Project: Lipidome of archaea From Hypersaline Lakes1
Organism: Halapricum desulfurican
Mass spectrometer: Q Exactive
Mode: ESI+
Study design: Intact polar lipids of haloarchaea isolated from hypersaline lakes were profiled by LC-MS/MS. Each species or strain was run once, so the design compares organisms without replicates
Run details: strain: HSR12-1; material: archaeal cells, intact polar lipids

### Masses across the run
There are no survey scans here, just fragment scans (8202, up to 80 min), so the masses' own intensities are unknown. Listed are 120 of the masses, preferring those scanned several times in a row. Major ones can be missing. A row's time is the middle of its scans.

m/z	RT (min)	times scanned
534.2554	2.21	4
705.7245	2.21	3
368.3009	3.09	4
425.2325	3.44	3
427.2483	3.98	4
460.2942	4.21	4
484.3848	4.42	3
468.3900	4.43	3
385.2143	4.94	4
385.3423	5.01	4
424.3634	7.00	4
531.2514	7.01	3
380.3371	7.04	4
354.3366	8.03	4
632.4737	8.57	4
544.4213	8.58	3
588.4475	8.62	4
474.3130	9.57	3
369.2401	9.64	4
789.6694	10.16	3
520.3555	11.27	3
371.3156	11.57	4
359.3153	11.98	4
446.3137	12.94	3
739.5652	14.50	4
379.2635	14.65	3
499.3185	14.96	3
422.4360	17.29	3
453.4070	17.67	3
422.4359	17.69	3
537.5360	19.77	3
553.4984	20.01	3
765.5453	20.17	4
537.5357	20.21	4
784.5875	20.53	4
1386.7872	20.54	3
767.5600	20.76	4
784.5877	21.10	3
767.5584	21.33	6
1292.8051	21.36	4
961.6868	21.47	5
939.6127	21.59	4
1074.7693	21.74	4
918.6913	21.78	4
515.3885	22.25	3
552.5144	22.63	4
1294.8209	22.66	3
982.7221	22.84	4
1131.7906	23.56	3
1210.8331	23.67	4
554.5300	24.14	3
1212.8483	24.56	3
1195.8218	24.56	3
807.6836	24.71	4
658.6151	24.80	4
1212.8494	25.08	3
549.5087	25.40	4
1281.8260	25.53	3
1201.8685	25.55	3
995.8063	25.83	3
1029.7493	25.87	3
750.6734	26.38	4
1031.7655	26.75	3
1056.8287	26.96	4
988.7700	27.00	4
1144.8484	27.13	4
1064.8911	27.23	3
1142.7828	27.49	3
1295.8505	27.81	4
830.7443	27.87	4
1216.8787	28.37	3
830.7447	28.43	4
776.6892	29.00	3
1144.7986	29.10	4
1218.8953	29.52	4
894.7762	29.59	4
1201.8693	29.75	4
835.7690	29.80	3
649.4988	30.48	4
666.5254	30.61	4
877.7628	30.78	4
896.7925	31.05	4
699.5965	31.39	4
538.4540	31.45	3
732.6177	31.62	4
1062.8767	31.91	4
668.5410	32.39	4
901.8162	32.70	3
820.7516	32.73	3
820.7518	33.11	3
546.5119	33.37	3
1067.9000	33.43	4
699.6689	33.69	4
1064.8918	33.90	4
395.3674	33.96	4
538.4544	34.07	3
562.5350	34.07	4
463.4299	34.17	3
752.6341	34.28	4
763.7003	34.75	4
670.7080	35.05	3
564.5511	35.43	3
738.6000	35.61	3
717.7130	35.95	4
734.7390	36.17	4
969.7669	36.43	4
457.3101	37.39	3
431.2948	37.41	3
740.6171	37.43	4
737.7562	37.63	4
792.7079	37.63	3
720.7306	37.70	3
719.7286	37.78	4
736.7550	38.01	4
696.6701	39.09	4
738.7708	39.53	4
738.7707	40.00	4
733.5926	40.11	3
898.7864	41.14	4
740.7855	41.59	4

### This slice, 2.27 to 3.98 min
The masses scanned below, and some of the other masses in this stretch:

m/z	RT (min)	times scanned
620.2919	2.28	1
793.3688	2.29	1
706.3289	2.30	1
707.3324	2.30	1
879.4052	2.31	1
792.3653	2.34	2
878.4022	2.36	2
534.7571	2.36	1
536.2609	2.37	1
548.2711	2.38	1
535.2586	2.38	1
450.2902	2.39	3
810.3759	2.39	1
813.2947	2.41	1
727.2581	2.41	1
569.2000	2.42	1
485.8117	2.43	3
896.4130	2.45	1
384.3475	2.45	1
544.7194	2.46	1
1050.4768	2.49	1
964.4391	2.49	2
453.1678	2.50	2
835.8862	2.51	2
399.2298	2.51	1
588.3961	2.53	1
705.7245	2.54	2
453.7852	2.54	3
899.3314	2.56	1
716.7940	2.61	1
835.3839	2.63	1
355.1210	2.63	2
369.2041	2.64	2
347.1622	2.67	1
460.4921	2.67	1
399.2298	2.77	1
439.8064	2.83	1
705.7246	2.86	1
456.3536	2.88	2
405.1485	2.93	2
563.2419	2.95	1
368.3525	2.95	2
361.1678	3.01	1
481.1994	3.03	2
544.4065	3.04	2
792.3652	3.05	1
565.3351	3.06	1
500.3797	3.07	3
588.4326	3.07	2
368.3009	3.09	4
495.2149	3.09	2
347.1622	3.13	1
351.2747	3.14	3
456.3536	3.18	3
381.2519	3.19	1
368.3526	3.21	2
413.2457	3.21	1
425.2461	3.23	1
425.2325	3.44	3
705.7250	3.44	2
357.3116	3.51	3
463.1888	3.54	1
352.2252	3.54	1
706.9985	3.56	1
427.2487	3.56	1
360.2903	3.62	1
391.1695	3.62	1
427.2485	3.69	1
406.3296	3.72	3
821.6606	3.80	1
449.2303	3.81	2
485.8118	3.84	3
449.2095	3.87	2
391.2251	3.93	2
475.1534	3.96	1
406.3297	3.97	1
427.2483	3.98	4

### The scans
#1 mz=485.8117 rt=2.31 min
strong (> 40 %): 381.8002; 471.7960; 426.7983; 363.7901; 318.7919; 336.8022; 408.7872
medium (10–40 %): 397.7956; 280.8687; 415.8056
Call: Likely inorganic or metal-containing ion. Estimated probability 0.80.

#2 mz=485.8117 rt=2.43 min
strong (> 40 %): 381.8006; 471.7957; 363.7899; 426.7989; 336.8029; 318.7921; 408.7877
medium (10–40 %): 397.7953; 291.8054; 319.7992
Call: Likely inorganic or metal-containing ion. Estimated probability 0.80.

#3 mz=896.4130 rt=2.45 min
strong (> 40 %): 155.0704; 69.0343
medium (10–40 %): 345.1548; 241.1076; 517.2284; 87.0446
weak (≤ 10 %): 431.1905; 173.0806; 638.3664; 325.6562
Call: Likely CC(O)CC(=O)OC(C)CC(=O)OC(C)CC(=O)OC(C)CC(=O)OC(C)CC(=O)OC(C)CC(=O)OC(C)CC(=O)OC(C)CC(=O)OC(C)CC(=O)OC(C)CC(=O)O (C40H62O21, [M+NH4]+). Estimated probability 0.70. Class: Carboxylic acids and derivatives.
Peaks:
  69.0343 C4H5O+
  87.0446 C4H7O2+
  155.0704 C8H11O3+
  241.1076 C12H17O5+
Ranked candidates for C40H62O21 [M+NH4]+:
  CC(O)CC(=O)OC(C)CC(=O)OC(C)CC(=O)OC(C)CC(=O)OC(C)CC(=O)OC(C)CC(=O)OC(C)CC(=O)OC(C)CC(=O)OC(C)CC(=O)OC(C)CC(=O)O (0.70)
  none of these (0.30)

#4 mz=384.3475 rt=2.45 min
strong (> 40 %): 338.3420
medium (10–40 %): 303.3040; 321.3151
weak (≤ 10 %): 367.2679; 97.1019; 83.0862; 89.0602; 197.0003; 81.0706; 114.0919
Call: Ion formula C23H46NO3+; adduct and structure open.

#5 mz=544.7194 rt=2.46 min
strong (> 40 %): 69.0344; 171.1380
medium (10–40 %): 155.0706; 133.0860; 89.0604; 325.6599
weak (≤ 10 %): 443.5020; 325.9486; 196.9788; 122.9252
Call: Low-mass fragments fit 155.0706 C8H11O3+, 89.0604 C4H9O2+.

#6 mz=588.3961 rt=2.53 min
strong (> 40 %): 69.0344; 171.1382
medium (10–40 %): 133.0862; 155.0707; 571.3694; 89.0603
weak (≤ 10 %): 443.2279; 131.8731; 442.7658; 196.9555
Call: Tentative composition C27H58NO12+. Estimated probability 0.88.
Peaks:
  69.0344 C4H5O+
  89.0603 C4H9O2+
  133.0862 C6H13O3+
  155.0707 C8H11O3+
  171.1382 C10H19O2+
Ranked candidates for C27H54O12 [M+NH4]+:
  CCCCCCCC(=O)OCCOCCOCCOCCOCCOCCOCCOCCOCC(O)CO (0.06)
  CCCCCCCC(=O)OCCOCCOCCOCCOCC(O)COCCOCCOCCOCCO (0.05)
  none of these (0.89)

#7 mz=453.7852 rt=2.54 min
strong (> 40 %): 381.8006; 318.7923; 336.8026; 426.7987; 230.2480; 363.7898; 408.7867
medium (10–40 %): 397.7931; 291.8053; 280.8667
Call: Likely inorganic or metal-containing ion. Estimated probability 0.80.

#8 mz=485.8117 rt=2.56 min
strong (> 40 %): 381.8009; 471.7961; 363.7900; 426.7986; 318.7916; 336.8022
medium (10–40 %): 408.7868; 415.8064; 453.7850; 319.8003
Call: Likely inorganic or metal-containing ion. Estimated probability 0.80.

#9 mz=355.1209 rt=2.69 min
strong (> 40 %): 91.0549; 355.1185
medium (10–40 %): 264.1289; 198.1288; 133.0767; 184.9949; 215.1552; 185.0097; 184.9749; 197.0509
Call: Low-mass fragments fit 133.0767 C8H9N2+, 91.0549 C7H7+. Possible markers: 91.0549 (benzyl or tropylium).

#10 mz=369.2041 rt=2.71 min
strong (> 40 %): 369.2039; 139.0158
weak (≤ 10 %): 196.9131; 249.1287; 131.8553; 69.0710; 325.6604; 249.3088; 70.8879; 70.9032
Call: Tentative composition C21H30NaO4+. Estimated probability 0.70.
Peaks:
  69.0710 C5H9+
  249.1287 C18H17O+
  369.2039 C21H30NaO4+ precursor

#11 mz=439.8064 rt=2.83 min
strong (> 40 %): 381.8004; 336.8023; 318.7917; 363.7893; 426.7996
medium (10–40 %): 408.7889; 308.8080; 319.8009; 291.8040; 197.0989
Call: Likely inorganic or metal-containing ion. Estimated probability 0.80.

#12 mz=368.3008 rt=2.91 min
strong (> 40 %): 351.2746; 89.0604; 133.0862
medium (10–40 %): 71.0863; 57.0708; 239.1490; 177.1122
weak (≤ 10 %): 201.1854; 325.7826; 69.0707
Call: Likely formula C18H38O6 ([M+NH4]+, ion C18H42NO6+). Estimated probability 0.95.
Peaks:
  57.0708 C4H9+
  69.0707 C5H9+
  71.0863 C5H11+
  89.0604 C4H9O2+
  133.0862 C6H13O3+
  177.1122 C8H17O4+
  201.1854 C12H25O2+
Ranked candidates for C18H38O6 [M+NH4]+:
  3,6,9,12,15-Pentaoxatricosan-1-ol, CCCCCCCCOCCOCCOCCOCCOCCO (0.29)
  CCC(C)CCCCOCCOCCOCCOCCOCCO (0.11)
  none of these (0.60)

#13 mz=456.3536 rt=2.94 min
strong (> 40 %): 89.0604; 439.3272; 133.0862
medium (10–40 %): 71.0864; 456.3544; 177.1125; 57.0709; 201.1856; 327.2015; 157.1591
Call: Likely formula C22H46O8 ([M+NH4]+, ion C22H50NO8+). Estimated probability 0.97. Class: Organooxygen compounds.
Peaks:
  57.0709 C4H9+
  71.0864 C5H11+
  89.0604 C4H9O2+
  133.0862 C6H13O3+
  157.1591 C10H21O+
  177.1125 C8H17O4+
  201.1856 C12H25O2+
  456.3544 C22H50NO8+ precursor
Ranked candidates for C22H46O8 [M+NH4]+:
  CCCCCCCCOCCOCCOCCOCCOCCOCCOCCO (0.47)
  CCCCC(CC)COCCOCCOCCOCCOCCOCCOCCO (0.09)
  none of these (0.44)

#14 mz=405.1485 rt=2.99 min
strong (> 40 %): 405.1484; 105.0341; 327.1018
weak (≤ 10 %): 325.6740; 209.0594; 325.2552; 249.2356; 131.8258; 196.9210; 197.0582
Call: Losses from the precursor: C6H6 to 327.1018. Formula candidates: C22H22N4O2P+, score 0.08.

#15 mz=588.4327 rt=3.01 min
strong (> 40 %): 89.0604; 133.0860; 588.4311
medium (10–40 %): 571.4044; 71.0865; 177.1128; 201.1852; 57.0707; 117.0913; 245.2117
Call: Likely formula C28H58O11 ([M+NH4]+, ion C28H62NO11+). Estimated probability 0.92.
Peaks:
  57.0707 C4H9+
  71.0865 C5H11+
  89.0604 C4H9O2+
  117.0913 C6H13O2+
  133.0860 C6H13O3+
  177.1128 C8H17O4+
  201.1852 C12H25O2+
  245.2117 C14H29O3+
  588.4311 C28H62NO11+ precursor
Ranked candidates for C28H58O11 [M+NH4]+:
  CCCCCCCCOCCOCCOCCOCCOCCOCCOCCOCCOCCOCCO (0.50)
  CCCCC(CC)COCCOCCOCCOCCOCCOCCOCCOCCOCCOCCO (0.06)
  none of these (0.44)

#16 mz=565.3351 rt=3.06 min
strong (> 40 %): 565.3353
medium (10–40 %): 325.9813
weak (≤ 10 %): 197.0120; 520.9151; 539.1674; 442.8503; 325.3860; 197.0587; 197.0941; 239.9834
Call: Ion formula C26H54KO10+; adduct and structure open. Another ion of the same compound would help confirm this.

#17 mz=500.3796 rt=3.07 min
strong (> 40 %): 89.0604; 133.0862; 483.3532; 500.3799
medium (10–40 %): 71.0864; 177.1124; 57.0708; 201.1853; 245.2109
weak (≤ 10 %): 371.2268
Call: Tentatively CCCCCCCCOCCOCCOCCOCCOCCOCCOCCOCCO (C24H50O9, [M+NH4]+). Estimated probability 0.64.
Peaks:
  57.0708 C4H9+
  71.0864 C5H11+
  89.0604 C4H9O2+
  133.0862 C6H13O3+
  177.1124 C8H17O4+
  201.1853 C12H25O2+
  500.3799 C24H54NO9+ precursor
Ranked candidates for C24H50O9 [M+NH4]+:
  CCCCCCCCOCCOCCOCCOCCOCCOCCOCCOCCO (0.64)
  none of these (0.36)

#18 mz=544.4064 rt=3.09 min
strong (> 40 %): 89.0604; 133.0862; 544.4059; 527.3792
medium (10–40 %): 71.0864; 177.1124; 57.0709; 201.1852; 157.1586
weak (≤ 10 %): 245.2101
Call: Tentatively CCCCCCCCOCCOCCOCCOCCOCCOCCOCCOCCOCCO (C26H54O10, [M+NH4]+). Estimated probability 0.62.
Peaks:
  57.0709 C4H9+
  71.0864 C5H11+
  89.0604 C4H9O2+
  133.0862 C6H13O3+
  157.1586 C10H21O+
  177.1124 C8H17O4+
  201.1852 C12H25O2+
  544.4059 C26H58NO10+ precursor
Ranked candidates for C26H54O10 [M+NH4]+:
  CCCCCCCCOCCOCCOCCOCCOCCOCCOCCOCCOCCO (0.62)
  CCCCC(CC)COCCOCCOCCOCCOCCOCCOCCOCCOCCO (0.04)
  none of these (0.34)

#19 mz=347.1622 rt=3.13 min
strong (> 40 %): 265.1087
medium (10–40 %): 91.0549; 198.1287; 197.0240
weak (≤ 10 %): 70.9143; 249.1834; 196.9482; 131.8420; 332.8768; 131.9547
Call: Low-mass fragments fit 91.0549 C7H7+. Possible markers: 91.0549 (benzyl or tropylium).

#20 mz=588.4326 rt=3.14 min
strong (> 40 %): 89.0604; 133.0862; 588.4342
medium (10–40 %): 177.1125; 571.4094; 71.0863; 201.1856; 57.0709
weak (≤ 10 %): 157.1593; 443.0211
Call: Likely CCCCCCCCOCCOCCOCCOCCOCCOCCOCCOCCOCCOCCO (C28H58O11, [M+NH4]+). Estimated probability 0.70.
Peaks:
  57.0709 C4H9+ from *CCCC
  71.0863 C5H11+ from *CCCCC
  89.0604 C4H9O2+ from *CCOCCO
  133.0862 C6H13O3+ from *CCOCCOCCO
  157.1593 C10H21O+ from *CCOCCCCCCCC
  177.1125 C8H17O4+ from *CCOCCOCCOCCO
  201.1856 C12H25O2+ from *CCOCCOCCCCCCCC
  571.4094 C28H59O11+ (loss of NH3)
  588.4342 C28H62NO11+ precursor
Ranked candidates for C28H58O11 [M+NH4]+:
  CCCCCCCCOCCOCCOCCOCCOCCOCCOCCOCCOCCOCCO (0.70)
  none of these (0.30)

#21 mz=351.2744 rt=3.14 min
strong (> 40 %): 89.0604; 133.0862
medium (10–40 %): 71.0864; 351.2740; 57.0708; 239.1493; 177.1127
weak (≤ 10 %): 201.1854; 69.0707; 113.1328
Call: This mass peaks at the same time as that of scan 12, and together they fit one molecule, C18H38O6, as [M+NH4]+ there and [M+H]+ here. The ion is then C18H39O6+.
Peaks:
  57.0708 C4H9+
  69.0707 C5H9+
  71.0864 C5H11+
  89.0604 C4H9O2+
  113.1328 C8H17+
  133.0862 C6H13O3+
  177.1127 C8H17O4+ (loss of C10H22O2)
  201.1854 C12H25O2+ (loss of C6H14O4)
  239.1493 C10H23O6+ (loss of C8H16)
  351.2740 C18H39O6+ precursor
Ranked candidates for C18H38O6 [M+H]+:
  3,6,9,12,15-Pentaoxatricosan-1-ol, CCCCCCCCOCCOCCOCCOCCOCCO (0.50)
  CCCCCC(CC)OCCOCCOCCOCCOCCO (0.04)
  none of these (0.46)

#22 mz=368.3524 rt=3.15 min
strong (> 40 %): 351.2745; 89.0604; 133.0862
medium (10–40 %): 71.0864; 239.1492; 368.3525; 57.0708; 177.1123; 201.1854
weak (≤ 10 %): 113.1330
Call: Tentative composition C23H46NO2+. Some main peaks are unassigned, so the spectrum may be mixed.

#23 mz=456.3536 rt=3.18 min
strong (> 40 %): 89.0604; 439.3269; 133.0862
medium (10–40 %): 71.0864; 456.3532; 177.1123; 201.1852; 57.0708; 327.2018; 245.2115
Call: Likely formula C22H46O8 ([M+NH4]+, ion C22H50NO8+). Estimated probability 0.97. Class: Organooxygen compounds.
Peaks:
  57.0708 C4H9+
  71.0864 C5H11+
  89.0604 C4H9O2+
  133.0862 C6H13O3+
  177.1123 C8H17O4+
  201.1852 C12H25O2+
  245.2115 C14H29O3+
  456.3532 C22H50NO8+ precursor
Ranked candidates for C22H46O8 [M+NH4]+:
  CCCCCCCCOCCOCCOCCOCCOCCOCCOCCO (0.47)
  CCCCC(CC)COCCOCCOCCOCCOCCOCCOCCO (0.09)
  none of these (0.44)

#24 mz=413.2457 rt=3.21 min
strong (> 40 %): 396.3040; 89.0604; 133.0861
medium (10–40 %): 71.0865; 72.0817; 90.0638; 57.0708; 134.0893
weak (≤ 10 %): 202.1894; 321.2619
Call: Low-mass fragments fit 133.0861 C6H13O3+, 89.0604 C4H9O2+. Possible markers: 133.0861 (polyethylene glycol unit), 89.0604 (polyethylene glycol unit).

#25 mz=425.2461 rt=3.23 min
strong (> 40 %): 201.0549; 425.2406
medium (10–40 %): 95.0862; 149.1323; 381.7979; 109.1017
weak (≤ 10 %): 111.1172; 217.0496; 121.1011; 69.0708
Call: Low-mass fragments fit 111.1172 C8H15+, 109.1017 C8H13+, 95.0862 C7H11+.

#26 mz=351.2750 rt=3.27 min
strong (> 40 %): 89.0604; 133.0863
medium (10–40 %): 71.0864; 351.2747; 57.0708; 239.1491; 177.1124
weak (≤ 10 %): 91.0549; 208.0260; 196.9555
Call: This mass peaks at the same time as that of scan 12, and together they fit one molecule, C18H38O6, as [M+NH4]+ there and [M+H]+ here. The ion is then C18H39O6+.
Peaks:
  57.0708 C4H9+
  71.0864 C5H11+
  89.0604 C4H9O2+
  91.0549 C7H7+
  133.0863 C6H13O3+
  177.1124 C8H17O4+ (loss of C10H22O2)
  239.1491 C10H23O6+ (loss of C8H16)
  351.2747 C18H39O6+ precursor
Ranked candidates for C18H38O6 [M+H]+:
  3,6,9,12,15-Pentaoxatricosan-1-ol, CCCCCCCCOCCOCCOCCOCCOCCO (0.50)
  CCCCCC(CC)OCCOCCOCCOCCOCCO (0.04)
  none of these (0.46)

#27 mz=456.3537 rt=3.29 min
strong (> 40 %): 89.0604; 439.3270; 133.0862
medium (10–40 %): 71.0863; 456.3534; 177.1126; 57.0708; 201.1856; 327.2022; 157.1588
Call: Likely formula C22H46O8 ([M+NH4]+, ion C22H50NO8+). Estimated probability 0.93.
Peaks:
  57.0708 C4H9+
  71.0863 C5H11+
  89.0604 C4H9O2+
  133.0862 C6H13O3+
  157.1588 C10H21O+
  177.1126 C8H17O4+
  201.1856 C12H25O2+
  327.2022 C14H31O8+ (loss of C8H19N)
  456.3534 C22H50NO8+ precursor
Ranked candidates for C22H46O8 [M+NH4]+:
  CCCCCCCCOCCOCCOCCOCCOCCOCCOCCO (0.47)
  CCCCC(CC)COCCOCCOCCOCCOCCOCCOCCO (0.09)
  none of these (0.44)

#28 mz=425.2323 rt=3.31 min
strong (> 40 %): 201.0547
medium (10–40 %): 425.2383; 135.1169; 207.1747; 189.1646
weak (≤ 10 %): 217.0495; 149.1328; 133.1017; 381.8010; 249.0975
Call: Tentative composition C26H33O5+. Estimated probability 0.57.
Peaks:
  133.1017 C10H13+
  135.1169 C10H15+
  149.1328 C11H17+
  189.1646 C14H21+
  201.0547 C12H9O3+
  207.1747 C14H23O+
  425.2383 C26H33O5+ precursor

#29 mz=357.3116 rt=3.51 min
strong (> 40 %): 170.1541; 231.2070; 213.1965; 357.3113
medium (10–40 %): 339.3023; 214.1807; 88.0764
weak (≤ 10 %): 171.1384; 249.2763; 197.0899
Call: Likely formula C20H40N2O3 ([M+H]+, ion C20H41N2O3+). Estimated probability 0.97.
Peaks:
  88.0764 C4H10NO+
  170.1541 C10H20NO+ (loss of C10H21NO2)
  171.1384 C10H19O2+ (loss of C10H22N2O)
  213.1965 C12H25N2O+ (loss of C8H16O2)
  214.1807 C12H24NO2+ (loss of C8H17NO)
  231.2070 C12H27N2O2+ (loss of C8H14O)
  339.3023 C20H39N2O2+ (loss of H2O)
  357.3113 C20H41N2O3+ precursor

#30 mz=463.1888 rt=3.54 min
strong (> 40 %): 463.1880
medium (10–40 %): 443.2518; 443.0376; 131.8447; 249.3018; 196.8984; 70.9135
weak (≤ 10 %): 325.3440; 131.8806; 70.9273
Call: Tentative composition C26H32KO5+. Another ion of the same compound would help confirm this.

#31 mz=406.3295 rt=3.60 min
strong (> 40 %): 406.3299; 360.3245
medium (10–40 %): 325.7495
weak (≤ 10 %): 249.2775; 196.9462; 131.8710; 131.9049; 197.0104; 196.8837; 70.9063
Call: Tentative composition C23H45NNaO3+. Another ion of the same compound would help confirm this.

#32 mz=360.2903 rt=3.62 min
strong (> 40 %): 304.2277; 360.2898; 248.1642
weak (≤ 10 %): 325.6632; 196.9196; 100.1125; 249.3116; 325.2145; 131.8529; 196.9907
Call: Losses from the precursor: C4H8 to 304.2277. Low-mass fragments fit 100.1125 C6H14N+.

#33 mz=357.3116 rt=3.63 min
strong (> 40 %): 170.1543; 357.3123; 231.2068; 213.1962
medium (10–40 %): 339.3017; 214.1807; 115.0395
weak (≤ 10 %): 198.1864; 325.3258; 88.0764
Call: Likely formula C20H40N2O3 ([M+H]+, ion C20H41N2O3+). Estimated probability 0.96.
Peaks:
  88.0764 C4H10NO+
  115.0395 C5H7O3+
  170.1543 C10H20NO+ (loss of C10H21NO2)
  198.1864 C12H24NO+ (loss of C8H17NO2)
  214.1807 C12H24NO2+ (loss of C8H17NO)
  231.2068 C12H27N2O2+ (loss of C8H14O)
  339.3017 C20H39N2O2+ (loss of H2O)
  357.3123 C20H41N2O3+ precursor

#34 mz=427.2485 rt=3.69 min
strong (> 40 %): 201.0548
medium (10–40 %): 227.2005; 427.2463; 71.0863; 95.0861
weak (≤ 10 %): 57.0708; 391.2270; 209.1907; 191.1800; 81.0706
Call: Ion formula C26H35O5+; adduct and structure open. Estimated probability 0.94.
Peaks:
  57.0708 C4H9+
  71.0863 C5H11+
  81.0706 C6H9+
  95.0861 C7H11+
  191.1800 C14H23+
  201.0548 C12H9O3+
  209.1907 C14H25O+
  427.2463 C26H35O5+ precursor

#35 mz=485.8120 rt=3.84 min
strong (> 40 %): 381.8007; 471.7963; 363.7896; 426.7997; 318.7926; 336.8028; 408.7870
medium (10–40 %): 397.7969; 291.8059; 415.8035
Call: Likely inorganic or metal-containing ion. Estimated probability 0.80.

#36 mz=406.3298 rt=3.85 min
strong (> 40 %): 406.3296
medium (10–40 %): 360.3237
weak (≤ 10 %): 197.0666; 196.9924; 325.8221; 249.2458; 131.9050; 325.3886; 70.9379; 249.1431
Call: Tentative composition C23H45NNaO3+. Another ion of the same compound would help confirm this.

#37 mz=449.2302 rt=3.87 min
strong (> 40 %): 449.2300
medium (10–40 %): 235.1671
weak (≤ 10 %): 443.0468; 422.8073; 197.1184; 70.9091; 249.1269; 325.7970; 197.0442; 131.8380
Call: Ion formula C26H34NaO5+; adduct and structure open. Another ion of the same compound would help confirm this.

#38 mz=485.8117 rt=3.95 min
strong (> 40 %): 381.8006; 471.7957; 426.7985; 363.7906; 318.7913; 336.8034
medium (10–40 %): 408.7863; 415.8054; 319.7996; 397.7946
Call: Likely inorganic or metal-containing ion. Estimated probability 0.80.

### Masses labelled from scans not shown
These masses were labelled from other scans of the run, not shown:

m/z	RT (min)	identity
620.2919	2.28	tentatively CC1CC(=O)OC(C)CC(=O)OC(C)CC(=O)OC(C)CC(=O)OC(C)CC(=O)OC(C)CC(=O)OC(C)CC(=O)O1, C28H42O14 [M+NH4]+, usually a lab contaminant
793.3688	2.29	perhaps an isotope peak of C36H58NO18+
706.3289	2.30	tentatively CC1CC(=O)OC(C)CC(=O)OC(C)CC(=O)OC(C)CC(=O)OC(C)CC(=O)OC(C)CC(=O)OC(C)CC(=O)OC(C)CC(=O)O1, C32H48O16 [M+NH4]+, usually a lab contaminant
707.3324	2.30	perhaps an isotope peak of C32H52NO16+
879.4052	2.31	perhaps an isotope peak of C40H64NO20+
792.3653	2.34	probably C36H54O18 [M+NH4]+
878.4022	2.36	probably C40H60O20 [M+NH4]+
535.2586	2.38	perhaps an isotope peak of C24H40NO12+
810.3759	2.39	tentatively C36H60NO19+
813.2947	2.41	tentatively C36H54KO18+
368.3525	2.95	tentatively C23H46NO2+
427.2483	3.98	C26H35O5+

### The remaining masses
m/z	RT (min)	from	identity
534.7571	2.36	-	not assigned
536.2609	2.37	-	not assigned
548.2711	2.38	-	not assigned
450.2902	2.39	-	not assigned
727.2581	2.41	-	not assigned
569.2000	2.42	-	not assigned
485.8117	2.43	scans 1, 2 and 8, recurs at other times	probably an inorganic or metal-containing ion (perhaps background, or a peak's tail)
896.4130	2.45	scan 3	likely CC(O)CC(=O)OC(C)CC(=O)OC(C)CC(=O)OC(C)CC(=O)OC(C)CC(=O)OC(C)CC(=O)OC(C)CC(=O)OC(C)CC(=O)OC(C)CC(=O)OC(C)CC(=O)O, C40H62O21 [M+NH4]+
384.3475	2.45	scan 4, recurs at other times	probably C23H46NO3+ (perhaps background, or a peak's tail)
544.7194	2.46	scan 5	not assigned
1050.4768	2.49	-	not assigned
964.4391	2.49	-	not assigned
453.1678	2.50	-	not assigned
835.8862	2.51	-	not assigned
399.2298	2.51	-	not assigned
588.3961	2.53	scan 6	tentatively C27H58NO12+
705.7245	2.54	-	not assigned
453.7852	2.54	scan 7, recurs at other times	probably an inorganic or metal-containing ion (perhaps background, or a peak's tail)
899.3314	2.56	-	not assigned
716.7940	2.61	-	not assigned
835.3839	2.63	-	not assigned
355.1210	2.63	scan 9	not assigned
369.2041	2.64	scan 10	tentatively C21H30NaO4+
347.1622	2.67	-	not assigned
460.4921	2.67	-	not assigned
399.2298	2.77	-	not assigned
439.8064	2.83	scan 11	probably an inorganic or metal-containing ion
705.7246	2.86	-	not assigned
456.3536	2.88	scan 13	probably C22H46O8 [M+NH4]+
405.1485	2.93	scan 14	not assigned
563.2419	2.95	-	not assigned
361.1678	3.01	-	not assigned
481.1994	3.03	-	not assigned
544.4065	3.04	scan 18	tentatively CCCCCCCCOCCOCCOCCOCCOCCOCCOCCOCCOCCO, C26H54O10 [M+NH4]+, usually a lab contaminant
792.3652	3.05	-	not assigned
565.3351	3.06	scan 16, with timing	probably [M+K]+ of the molecule that gives 544.4065 (tentatively CCCCCCCCOCCOCCOCCOCCOCCOCCOCCOCCOCCO), usually a lab contaminant
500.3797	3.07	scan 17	tentatively CCCCCCCCOCCOCCOCCOCCOCCOCCOCCOCCO, C24H50O9 [M+NH4]+, usually a lab contaminant
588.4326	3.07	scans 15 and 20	likely CCCCCCCCOCCOCCOCCOCCOCCOCCOCCOCCOCCOCCO, C28H58O11 [M+NH4]+, usually a lab contaminant
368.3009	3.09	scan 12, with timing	probably [M+NH4]+ of the molecule that gives 351.2747 (C18H38O6)
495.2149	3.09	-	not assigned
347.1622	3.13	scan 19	not assigned
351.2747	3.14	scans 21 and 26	probably C18H38O6 [M+H]+
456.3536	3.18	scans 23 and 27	probably C22H46O8 [M+NH4]+
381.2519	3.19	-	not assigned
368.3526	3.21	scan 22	tentatively C23H46NO2+ (the spectrum may be mixed)
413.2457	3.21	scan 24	not assigned
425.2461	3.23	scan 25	not assigned
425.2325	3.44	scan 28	tentatively C26H33O5+
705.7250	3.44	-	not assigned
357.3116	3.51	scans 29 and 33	probably C20H40N2O3 [M+H]+
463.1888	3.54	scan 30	tentatively C26H32KO5+
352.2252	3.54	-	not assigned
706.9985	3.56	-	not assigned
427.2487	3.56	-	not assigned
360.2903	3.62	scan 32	not assigned
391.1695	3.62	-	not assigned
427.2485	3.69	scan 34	C26H35O5+
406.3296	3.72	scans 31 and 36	tentatively C23H45NNaO3+
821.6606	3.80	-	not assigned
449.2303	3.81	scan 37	probably C26H34NaO5+
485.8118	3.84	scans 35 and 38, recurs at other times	probably an inorganic or metal-containing ion (perhaps background, or a peak's tail)
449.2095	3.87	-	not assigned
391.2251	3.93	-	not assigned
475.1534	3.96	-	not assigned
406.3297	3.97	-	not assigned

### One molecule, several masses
- At 3.04 min, 2 masses probably come from one molecule, tentatively CCCCCCCCOCCOCCOCCOCCOCCOCCOCCOCCOCCO (C26H54O10), usually a lab contaminant: 544.4065 [M+NH4]+ and 565.3351 [M+K]+.
- At 3.14 min, 2 masses probably come from one molecule, C18H38O6: 351.2747 [M+H]+ and 368.3009 [M+NH4]+.